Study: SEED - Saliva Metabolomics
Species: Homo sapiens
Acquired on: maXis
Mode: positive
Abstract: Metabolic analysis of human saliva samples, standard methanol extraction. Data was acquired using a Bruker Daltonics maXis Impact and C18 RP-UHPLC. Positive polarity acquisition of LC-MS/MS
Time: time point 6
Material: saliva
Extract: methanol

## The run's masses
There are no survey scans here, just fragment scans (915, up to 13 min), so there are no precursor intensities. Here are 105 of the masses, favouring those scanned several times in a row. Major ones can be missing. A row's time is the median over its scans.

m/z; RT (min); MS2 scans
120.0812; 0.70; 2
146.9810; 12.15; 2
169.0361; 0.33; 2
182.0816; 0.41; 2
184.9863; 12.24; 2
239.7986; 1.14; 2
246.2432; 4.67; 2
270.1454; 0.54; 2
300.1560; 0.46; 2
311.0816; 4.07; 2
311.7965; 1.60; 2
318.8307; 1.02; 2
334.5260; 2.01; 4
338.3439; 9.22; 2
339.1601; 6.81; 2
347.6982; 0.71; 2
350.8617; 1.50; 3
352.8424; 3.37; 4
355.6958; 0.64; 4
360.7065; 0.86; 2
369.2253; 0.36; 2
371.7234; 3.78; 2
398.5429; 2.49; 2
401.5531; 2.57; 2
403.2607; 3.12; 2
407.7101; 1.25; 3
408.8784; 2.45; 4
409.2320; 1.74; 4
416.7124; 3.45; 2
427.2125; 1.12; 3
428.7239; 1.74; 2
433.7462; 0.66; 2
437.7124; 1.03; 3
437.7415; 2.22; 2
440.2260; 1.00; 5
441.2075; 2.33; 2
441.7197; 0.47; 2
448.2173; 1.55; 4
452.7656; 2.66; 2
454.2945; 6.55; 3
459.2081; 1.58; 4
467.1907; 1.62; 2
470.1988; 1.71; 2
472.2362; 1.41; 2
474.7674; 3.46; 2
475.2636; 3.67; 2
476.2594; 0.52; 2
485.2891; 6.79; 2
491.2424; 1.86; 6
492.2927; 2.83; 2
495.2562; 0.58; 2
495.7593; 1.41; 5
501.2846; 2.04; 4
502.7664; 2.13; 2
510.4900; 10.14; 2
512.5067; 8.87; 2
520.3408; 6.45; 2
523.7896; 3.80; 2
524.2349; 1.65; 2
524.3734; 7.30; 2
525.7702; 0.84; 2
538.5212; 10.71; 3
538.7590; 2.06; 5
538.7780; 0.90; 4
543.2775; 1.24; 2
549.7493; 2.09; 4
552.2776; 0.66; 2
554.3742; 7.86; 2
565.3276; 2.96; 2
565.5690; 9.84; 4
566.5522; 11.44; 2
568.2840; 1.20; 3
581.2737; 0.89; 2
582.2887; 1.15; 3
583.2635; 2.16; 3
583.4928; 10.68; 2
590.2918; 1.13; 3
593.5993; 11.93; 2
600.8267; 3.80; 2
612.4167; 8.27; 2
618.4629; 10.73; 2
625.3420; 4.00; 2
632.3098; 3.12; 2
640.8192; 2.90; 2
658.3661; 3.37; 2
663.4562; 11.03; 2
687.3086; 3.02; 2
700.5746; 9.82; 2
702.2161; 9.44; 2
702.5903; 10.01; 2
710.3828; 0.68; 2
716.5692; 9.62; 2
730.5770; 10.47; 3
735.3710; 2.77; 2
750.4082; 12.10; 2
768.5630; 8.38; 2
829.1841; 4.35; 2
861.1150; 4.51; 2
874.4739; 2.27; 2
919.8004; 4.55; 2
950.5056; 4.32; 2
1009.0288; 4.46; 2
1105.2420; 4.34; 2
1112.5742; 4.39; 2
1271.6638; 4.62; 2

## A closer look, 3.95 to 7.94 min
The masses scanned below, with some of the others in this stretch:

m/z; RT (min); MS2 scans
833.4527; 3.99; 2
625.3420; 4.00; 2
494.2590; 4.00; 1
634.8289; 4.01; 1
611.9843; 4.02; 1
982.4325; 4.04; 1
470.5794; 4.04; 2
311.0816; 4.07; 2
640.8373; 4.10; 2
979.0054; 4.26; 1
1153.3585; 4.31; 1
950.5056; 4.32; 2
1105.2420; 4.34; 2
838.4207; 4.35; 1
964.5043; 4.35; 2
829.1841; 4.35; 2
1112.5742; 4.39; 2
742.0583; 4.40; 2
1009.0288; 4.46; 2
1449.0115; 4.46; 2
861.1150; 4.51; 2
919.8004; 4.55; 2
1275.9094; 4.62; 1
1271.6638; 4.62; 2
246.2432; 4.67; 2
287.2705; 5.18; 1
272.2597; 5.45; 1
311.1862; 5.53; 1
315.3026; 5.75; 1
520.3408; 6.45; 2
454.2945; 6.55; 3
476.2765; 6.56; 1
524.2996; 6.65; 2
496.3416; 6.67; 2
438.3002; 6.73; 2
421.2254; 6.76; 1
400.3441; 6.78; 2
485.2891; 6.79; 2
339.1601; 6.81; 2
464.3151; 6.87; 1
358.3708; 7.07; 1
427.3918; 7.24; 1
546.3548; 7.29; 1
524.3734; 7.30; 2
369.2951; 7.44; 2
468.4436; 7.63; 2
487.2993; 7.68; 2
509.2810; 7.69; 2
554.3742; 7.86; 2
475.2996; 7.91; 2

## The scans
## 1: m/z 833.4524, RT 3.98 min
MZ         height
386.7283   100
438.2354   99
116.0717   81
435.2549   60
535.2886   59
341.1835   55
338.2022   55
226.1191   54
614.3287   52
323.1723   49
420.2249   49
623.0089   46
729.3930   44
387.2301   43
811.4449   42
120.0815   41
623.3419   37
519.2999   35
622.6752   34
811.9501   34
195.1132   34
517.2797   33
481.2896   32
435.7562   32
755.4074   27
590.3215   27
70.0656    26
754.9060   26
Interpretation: Losses from the precursor: C6H6 to 755.4074. By mass alone: 120.0815 C8H10N+, 116.0717 C5H10NO2+, 70.0656 C4H8N+.

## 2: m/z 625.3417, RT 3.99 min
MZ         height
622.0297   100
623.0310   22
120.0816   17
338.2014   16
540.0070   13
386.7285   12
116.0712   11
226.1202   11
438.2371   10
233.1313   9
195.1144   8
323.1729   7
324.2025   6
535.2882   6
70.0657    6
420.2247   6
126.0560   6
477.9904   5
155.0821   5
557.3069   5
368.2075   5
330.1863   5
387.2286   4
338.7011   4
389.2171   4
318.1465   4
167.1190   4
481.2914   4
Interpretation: By mass alone: 126.0560 C6H8NO2+, 120.0816 C8H10N+, 116.0712 C5H10NO2+, 70.0657 C4H8N+.

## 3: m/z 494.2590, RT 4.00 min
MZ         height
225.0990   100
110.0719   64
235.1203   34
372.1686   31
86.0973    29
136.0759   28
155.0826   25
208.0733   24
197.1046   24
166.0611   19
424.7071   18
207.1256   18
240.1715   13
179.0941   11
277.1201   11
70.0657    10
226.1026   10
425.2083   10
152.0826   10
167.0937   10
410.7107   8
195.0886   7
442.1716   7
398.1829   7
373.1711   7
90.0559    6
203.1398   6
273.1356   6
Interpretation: By mass alone: 152.0826 C7H10N3O+, 90.0559 C3H8NO2+, 86.0973 C5H12N+, 70.0657 C4H8N+.

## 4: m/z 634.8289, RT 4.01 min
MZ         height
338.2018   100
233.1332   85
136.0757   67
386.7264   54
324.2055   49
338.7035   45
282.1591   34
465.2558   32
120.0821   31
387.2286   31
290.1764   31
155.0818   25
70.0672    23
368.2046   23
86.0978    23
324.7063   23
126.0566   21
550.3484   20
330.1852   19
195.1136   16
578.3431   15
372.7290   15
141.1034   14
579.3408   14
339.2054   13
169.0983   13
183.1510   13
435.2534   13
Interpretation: By mass alone: 141.1034 C7H13N2O+, 126.0566 C6H8NO2+, 120.0821 C8H10N+, 86.0978 C5H12N+.

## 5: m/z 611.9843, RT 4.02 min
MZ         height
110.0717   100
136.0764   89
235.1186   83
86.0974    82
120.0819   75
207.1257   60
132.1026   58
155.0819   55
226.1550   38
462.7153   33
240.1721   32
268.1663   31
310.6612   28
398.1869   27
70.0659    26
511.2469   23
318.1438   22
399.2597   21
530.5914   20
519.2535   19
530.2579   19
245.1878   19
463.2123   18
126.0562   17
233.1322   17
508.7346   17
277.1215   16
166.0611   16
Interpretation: By mass alone: 126.0562 C6H8NO2+, 120.0819 C8H10N+, 110.0717 C5H8N3+, 86.0974 C5H12N+, 70.0659 C4H8N+.

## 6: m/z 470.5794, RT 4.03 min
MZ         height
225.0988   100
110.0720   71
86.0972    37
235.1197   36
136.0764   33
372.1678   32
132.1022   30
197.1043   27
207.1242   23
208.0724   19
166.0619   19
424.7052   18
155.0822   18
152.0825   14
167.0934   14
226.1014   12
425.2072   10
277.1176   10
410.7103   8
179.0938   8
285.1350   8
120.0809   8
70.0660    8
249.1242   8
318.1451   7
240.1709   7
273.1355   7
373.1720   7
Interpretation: By mass alone: 152.0825 C7H10N3O+, 120.0809 C8H10N+, 86.0972 C5H12N+, 70.0660 C4H8N+.

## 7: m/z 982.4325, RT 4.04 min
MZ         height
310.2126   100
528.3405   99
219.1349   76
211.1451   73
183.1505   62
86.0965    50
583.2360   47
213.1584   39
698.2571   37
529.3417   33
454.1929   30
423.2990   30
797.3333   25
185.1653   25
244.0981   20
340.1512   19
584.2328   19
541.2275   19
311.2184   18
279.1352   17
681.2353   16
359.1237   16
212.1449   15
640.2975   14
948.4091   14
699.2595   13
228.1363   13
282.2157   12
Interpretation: By mass alone: 86.0965 C5H12N+.

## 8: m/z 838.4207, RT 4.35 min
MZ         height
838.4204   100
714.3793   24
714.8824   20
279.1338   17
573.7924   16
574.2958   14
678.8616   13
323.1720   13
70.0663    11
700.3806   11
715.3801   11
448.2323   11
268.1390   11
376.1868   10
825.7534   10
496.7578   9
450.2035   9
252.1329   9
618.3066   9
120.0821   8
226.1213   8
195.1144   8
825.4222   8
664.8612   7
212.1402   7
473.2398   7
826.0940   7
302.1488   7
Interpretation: By mass alone: 120.0821 C8H10N+, 70.0663 C4H8N+.

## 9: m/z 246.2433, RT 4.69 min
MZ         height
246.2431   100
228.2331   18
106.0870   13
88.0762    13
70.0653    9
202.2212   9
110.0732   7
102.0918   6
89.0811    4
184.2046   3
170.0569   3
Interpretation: Composition C14H32NO2+; not identified further.
Annotated peaks: 246.2431 = C14H32NO2+ precursor; 228.2331 = C14H30NO+

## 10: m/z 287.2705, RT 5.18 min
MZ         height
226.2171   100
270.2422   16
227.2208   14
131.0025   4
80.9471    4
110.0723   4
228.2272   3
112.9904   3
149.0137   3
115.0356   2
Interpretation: Formula candidates: C16H35N2O2+, score 0.69. If right, neutral C16H34N2O2, [M+H]+.

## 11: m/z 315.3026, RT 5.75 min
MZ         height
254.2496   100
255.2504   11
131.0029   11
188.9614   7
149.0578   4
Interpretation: Tentative composition C18H39N2O2+.
Annotated peaks: 254.2496 = C16H32NO+

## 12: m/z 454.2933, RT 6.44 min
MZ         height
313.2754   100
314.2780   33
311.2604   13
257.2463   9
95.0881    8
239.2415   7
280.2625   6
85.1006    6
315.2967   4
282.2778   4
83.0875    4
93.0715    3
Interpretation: Fragments are those of a lysophosphatidylethanolamine. Mass fits LPE 16:0, C21H44NO7P, as [M+H]+.
Annotated peaks: 313.2754 = C19H37O3+; 311.2604 = C19H35O3+

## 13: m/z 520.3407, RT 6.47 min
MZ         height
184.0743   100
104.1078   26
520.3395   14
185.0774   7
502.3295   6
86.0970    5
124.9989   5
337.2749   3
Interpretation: Fragments are those of a lysophosphatidylcholine. Mass fits LPC 18:2, C26H50NO7P, as [M+H]+.
Annotated peaks: 520.3395 = C26H51NO7P+ precursor; 502.3295 = C26H49NO6P+; 184.0743 = C5H15NO4P+; 104.1078 = C5H14NO+; 86.0970 = C5H12N+

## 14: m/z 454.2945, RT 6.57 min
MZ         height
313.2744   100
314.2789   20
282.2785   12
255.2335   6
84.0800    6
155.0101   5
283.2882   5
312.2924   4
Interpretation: [M+H]+ of LPE 16:0, C21H44NO7P (rule-based lipid annotation).
Annotated peaks: 313.2744 = C19H37O3+; 312.2924 = C19H38NO2+; 255.2335 = C16H31O2+

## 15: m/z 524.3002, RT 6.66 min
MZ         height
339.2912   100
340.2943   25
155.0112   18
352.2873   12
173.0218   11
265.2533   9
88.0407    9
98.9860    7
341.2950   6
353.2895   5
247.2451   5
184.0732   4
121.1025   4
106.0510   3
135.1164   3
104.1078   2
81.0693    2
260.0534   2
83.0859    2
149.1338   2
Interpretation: Tentative: LPS 18:1 (C24H46NO9P, [M+H]+). (lysophosphatidylserine).
Annotated peaks: 352.2873 = C21H38NO3+; 339.2912 = C21H39O3+; 265.2533 = C18H33O+; 173.0218 = C3H10O6P+; 155.0112 = C3H8O5P+; 121.1025 = C9H13+; 106.0510 = C3H8NO3+; 88.0407 = C3H6NO2+

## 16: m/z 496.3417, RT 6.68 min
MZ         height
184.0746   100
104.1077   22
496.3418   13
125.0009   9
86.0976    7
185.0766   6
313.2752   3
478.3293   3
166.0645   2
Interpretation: Level 3: LPC 16:0 | C24H50NO7P | [M+H]+.
Annotated peaks: 496.3418 = C24H51NO7P+ precursor; 184.0746 = C5H15NO4P+; 125.0009 = C2H6O4P+; 104.1077 = C5H14NO+; 86.0976 = C5H12N+

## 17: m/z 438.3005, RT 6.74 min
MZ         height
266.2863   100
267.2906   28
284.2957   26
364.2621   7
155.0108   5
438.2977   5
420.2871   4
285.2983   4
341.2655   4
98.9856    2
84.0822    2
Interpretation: C21H44NO6P, [M+H]+: LPE O-16:1 or an isomer (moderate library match). (ether lysophosphatidylethanolamine).
Annotated peaks: 438.2977 = C21H45NO6P+ precursor; 364.2621 = C18H39NO4P+; 284.2957 = C18H38NO+; 266.2863 = C18H36N+; 155.0108 = C3H8O5P+; 98.9856 = H4O4P+; 84.0822 = C5H10N+

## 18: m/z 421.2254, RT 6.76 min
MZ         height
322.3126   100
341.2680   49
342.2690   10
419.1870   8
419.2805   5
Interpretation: Tentative composition C18H38NaO7S+. A better scan would help confirm this. Much of the strong signal is not assigned to this ion.

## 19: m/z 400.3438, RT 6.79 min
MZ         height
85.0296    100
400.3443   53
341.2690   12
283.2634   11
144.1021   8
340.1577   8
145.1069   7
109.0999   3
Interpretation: Level 3: CAR 16:0 | C23H45NO4 | [M+H]+.
Annotated peaks: 400.3443 = C23H46NO4+ precursor; 341.2690 = C20H37O4+; 283.2634 = C18H35O2+; 144.1021 = C7H14NO2+; 85.0296 = C4H5O2+

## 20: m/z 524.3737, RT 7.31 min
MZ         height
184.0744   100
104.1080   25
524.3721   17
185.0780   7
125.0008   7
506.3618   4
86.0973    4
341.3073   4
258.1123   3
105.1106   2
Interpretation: LPC 18:0, C26H54NO7P, [M+H]+; lysophosphatidylcholine by its class-specific fragments.
Annotated peaks: 524.3721 = C26H55NO7P+ precursor; 506.3618 = C26H53NO6P+; 184.0744 = C5H15NO4P+; 125.0008 = C2H6O4P+; 104.1080 = C5H14NO+; 86.0973 = C5H12N+

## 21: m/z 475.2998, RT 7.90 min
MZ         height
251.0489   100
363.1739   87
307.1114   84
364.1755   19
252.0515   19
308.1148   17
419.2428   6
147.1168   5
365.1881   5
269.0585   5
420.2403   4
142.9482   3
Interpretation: Ion C28H44O4P+, likely [M+H]+ of C28H43O4P; structure open. Class: Organic phosphoric acids and derivatives.
Annotated peaks: 365.1881 = C20H30O4P+; 363.1739 = C20H28O4P+; 307.1114 = C16H20O4P+; 251.0489 = C12H12O4P+; 147.1168 = C11H15+

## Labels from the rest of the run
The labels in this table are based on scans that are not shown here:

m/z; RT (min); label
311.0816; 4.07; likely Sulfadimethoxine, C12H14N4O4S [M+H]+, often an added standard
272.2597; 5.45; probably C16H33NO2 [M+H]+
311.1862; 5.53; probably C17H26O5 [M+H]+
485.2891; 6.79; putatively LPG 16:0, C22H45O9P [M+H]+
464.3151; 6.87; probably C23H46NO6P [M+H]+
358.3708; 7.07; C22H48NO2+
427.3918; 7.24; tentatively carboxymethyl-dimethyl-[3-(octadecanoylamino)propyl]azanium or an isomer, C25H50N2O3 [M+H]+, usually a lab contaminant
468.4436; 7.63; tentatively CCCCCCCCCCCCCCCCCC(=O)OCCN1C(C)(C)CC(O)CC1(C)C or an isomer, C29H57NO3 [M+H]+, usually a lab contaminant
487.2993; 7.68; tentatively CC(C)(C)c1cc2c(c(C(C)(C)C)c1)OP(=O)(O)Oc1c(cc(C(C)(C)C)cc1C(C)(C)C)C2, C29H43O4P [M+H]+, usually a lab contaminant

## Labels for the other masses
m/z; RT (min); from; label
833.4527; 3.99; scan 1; unknown
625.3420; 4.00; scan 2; unknown
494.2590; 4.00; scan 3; unknown
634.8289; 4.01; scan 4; unknown
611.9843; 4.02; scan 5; unknown
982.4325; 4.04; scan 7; unknown
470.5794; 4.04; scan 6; unknown
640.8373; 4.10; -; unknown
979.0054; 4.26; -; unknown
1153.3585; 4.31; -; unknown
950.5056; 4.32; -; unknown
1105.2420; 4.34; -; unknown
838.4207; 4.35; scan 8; unknown
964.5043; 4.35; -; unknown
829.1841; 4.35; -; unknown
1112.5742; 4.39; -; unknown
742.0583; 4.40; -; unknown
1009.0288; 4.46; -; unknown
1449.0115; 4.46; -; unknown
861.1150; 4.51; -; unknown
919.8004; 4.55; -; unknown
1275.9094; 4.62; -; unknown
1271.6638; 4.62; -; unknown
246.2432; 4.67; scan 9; C14H32NO2+
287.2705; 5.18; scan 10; unknown
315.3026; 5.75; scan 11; tentatively C18H39N2O2+
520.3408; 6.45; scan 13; LPC 18:2, C26H50NO7P [M+H]+
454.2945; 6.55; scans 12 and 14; LPE 16:0, C21H44NO7P [M+H]+
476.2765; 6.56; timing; probably [M+Na]+ of the molecule that gives 454.2945 (LPE 16:0)
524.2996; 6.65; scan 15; tentatively LPS 18:1 or an isomer, C24H46NO9P [M+H]+
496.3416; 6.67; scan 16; LPC 16:0, C24H50NO7P [M+H]+
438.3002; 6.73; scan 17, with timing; tentatively LPE O-16:1 or an isomer, C21H44NO6P [M+H]+, though it may just be [M+K]+ of the molecule that gives 400.3441 (CAR 16:0)
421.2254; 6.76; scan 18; tentatively C18H38NaO7S+ (the spectrum may be mixed)
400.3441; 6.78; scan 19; CAR 16:0, C23H45NO4 [M+H]+
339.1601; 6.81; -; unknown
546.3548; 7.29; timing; probably [M+Na]+ of the molecule that gives 524.3734 (LPC 18:0)
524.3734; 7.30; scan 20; LPC 18:0, C26H54NO7P [M+H]+
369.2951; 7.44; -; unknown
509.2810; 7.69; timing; probably [M+Na]+ of the molecule that gives 487.2993 (C29H43O4P), usually a lab contaminant
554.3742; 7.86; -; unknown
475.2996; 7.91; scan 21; probably C28H43O4P [M+H]+

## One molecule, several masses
- At 6.55 min, 2 masses probably come from one molecule, LPE 16:0 (C21H44NO7P): 454.2945 [M+H]+ and 476.2765 [M+Na]+.
- At 7.30 min, 2 masses probably come from one molecule, LPC 18:0 (C26H54NO7P): 524.3734 [M+H]+ and 546.3548 [M+Na]+.
- At 7.68 min, 2 masses probably come from one molecule, tentatively CC(C)(C)c1cc2c(c(C(C)(C)C)c1)OP(=O)(O)Oc1c(cc(C(C)(C)C)cc1C(C)(C)C)C2 (C29H43O4P), usually a lab contaminant: 487.2993 [M+H]+ and 509.2810 [M+Na]+.